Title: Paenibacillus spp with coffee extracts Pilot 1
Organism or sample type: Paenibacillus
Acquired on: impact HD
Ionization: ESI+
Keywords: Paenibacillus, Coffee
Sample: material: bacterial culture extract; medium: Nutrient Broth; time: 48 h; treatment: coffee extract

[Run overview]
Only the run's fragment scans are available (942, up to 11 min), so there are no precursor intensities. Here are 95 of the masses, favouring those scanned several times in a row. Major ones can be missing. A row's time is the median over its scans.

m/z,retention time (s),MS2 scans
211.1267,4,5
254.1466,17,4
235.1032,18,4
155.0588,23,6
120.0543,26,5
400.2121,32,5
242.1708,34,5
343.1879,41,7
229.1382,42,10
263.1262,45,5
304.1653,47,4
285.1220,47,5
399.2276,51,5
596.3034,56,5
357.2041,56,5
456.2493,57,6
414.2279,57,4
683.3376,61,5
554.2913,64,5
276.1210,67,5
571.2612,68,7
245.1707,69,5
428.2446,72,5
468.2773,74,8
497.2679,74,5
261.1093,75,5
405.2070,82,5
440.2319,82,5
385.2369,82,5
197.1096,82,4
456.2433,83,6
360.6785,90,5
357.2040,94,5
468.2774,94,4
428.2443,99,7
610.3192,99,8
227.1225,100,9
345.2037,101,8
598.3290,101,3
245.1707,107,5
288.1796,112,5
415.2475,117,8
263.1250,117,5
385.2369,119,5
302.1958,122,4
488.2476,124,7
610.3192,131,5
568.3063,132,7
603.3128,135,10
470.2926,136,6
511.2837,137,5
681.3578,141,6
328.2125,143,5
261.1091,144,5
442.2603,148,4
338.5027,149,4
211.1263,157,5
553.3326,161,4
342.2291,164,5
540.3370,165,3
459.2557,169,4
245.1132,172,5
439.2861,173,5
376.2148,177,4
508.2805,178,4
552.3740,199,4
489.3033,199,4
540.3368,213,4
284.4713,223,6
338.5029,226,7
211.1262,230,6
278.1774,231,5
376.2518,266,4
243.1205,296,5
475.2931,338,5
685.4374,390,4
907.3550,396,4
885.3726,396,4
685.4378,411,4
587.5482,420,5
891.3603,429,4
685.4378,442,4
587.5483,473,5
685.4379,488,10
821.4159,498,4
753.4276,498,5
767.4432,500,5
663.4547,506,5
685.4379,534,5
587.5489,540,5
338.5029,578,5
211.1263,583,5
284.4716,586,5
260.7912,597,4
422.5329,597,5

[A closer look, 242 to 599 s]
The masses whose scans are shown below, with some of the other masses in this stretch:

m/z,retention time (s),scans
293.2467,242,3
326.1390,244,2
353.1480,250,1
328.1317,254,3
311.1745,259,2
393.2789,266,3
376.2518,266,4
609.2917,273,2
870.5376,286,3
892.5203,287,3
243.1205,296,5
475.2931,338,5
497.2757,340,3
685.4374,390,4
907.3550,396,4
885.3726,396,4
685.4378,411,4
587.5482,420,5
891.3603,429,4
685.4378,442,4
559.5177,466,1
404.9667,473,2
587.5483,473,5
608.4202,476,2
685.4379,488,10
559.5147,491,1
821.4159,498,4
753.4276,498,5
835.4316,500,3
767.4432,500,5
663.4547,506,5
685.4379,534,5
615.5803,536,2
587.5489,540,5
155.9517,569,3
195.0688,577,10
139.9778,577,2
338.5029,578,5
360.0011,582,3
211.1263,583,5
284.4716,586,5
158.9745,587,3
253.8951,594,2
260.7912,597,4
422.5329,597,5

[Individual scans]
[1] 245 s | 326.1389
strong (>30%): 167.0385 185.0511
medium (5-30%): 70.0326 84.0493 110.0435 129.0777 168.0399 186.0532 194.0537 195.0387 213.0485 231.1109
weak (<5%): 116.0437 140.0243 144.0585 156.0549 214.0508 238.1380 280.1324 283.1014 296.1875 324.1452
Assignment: Best ion formula, uncertain: C19H20NO4+. This scan alone may not settle the call. Much of the strong signal is not assigned to this ion.

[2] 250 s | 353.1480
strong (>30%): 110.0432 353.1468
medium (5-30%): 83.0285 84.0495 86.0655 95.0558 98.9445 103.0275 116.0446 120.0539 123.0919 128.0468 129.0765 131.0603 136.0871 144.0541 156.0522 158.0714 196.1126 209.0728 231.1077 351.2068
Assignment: Small ions: 158.0714 C9H8N3+, 131.0603 C8H7N2+, 123.0919 C7H11N2+.

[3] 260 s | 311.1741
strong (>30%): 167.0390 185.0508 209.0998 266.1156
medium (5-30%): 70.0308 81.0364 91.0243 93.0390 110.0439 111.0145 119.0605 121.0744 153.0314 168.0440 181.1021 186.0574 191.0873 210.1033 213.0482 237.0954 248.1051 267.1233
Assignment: Neutral losses: C2H7N to 266.1156. Small ions: 119.0605 C7H7N2+.

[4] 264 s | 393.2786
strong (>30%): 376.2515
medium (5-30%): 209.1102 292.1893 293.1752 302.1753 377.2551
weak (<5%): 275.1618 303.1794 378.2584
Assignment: Neutral losses: NH3 to 376.2515. Tentative formulas, best first: C19H41N2O4S+, score 0.45.

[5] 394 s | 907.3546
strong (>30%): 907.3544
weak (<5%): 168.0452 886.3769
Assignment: Best ion formula, uncertain: C42H60NaO20+. This scan alone may not settle the call.

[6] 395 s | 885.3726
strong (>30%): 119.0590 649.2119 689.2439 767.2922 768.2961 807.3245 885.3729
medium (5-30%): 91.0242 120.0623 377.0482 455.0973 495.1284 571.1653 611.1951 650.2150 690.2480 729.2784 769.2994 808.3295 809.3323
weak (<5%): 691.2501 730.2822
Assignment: Best ion formula, uncertain: C42H61O20+. Another ion of the same compound would help confirm this.

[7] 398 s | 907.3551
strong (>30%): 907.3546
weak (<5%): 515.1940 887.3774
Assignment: Best ion formula, uncertain: C42H60NaO20+. This scan alone may not settle the call. Confidence 0.69.
Peak assignments:
- m/z 515.1940 C18H36NaO15+
- m/z 907.3546 precursor

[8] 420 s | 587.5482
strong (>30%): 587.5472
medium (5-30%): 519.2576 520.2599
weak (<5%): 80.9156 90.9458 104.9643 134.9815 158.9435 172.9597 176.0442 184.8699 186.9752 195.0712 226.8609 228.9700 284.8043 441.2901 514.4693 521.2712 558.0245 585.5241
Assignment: Reads as inorganic or metal-containing ion. This scan alone may not settle the call. Confidence 0.78.

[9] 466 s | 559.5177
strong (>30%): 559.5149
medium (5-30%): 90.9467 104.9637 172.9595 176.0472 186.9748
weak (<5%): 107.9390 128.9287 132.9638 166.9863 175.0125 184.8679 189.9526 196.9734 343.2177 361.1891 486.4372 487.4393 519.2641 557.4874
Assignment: Reads as inorganic or metal-containing ion. Confidence 0.80.

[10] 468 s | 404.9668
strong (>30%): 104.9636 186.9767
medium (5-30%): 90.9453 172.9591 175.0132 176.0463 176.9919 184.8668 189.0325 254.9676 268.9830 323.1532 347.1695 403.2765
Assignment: Reads as inorganic or metal-containing ion. Confidence 0.80.

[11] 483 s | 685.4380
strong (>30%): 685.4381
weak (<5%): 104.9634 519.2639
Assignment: [M+Na]+ of C42H63O4P; best candidate, uncertain: Tris(2,4-di-tert-butylphenyl)phosphate, CC(C)(C)c1ccc(OP(=O)(Oc2ccc(C(C)(C)C)cc2C(C)(C)C)Oc2ccc(C(C)(C)C)cc2C(C)(C)C)c(C(C)(C)C)c1. Another ion of the same compound would help confirm this. Confidence 0.67.

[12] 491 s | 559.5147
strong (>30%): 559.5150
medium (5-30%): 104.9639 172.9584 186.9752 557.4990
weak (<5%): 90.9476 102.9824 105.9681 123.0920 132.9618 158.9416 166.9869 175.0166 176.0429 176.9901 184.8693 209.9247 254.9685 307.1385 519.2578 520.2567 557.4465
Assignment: Reads as inorganic or metal-containing ion. This scan alone may not settle the call. Confidence 0.78.

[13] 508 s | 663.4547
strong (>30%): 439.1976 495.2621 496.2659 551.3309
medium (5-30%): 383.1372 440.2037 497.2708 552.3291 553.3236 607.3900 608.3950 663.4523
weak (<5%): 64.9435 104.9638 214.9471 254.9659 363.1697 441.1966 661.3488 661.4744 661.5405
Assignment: Best ion formula, uncertain: C42H64O4P+. This spectrum alone may not be enough to confirm it.

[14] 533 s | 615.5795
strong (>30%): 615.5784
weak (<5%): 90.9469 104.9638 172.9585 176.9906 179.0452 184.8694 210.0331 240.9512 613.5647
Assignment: Reads as inorganic or metal-containing ion. Confidence 0.65.

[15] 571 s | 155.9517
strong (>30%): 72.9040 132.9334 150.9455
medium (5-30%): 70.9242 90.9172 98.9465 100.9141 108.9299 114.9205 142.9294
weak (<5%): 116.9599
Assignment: Reads as inorganic or metal-containing ion. Confidence 0.80.

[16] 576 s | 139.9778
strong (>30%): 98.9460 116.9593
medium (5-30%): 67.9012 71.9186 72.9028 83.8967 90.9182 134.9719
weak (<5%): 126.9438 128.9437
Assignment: Reads as inorganic or metal-containing ion. Confidence 0.80.

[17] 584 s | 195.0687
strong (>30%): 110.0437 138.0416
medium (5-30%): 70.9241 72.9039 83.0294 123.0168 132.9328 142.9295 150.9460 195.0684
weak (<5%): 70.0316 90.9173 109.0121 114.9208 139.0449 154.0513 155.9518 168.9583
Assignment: Reads as inorganic or metal-containing ion. This scan alone may not settle the call. Confidence 0.78.

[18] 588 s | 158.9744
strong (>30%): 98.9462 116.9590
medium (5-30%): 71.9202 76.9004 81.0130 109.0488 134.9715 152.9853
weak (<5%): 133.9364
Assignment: Reads as inorganic or metal-containing ion. Confidence 0.80.

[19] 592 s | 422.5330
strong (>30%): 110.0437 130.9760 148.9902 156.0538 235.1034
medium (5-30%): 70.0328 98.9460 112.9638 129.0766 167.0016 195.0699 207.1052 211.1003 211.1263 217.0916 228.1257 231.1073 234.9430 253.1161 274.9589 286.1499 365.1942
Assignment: Reads as inorganic or metal-containing ion. This scan alone may not settle the call. Confidence 0.78.

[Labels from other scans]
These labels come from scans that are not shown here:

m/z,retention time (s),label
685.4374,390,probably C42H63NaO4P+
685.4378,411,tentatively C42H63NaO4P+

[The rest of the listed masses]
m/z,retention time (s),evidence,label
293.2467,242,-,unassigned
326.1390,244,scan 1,tentatively C19H20NO4+ (the spectrum may be mixed)
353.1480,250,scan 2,unassigned
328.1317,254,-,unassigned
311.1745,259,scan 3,unassigned
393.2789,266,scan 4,unassigned
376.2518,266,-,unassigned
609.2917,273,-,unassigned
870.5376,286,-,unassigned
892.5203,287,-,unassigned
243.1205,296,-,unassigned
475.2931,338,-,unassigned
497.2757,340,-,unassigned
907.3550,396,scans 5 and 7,tentatively C42H60NaO20+
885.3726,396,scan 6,tentatively C42H61O20+
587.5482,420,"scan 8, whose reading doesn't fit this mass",unassigned
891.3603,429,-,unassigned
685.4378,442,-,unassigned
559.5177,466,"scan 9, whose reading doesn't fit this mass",unassigned
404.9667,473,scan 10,probably an inorganic or metal-containing ion
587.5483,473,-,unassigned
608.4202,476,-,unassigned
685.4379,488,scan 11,"tentatively Tris(2,4-di-tert-butylphenyl)phosphate, C42H63O4P [M+Na]+, usually a lab contaminant"
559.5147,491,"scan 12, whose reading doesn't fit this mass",unassigned
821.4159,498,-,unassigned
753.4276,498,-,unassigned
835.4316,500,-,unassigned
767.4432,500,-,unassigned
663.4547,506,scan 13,tentatively C42H64O4P+
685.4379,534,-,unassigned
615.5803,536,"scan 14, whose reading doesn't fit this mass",unassigned
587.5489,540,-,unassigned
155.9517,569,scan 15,probably an inorganic or metal-containing ion
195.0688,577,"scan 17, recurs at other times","probably an inorganic or metal-containing ion (perhaps background, or a peak's tail)"
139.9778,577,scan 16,probably an inorganic or metal-containing ion
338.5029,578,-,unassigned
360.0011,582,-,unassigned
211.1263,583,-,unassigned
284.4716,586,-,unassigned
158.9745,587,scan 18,probably an inorganic or metal-containing ion
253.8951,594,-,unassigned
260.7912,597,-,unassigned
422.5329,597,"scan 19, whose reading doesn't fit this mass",unassigned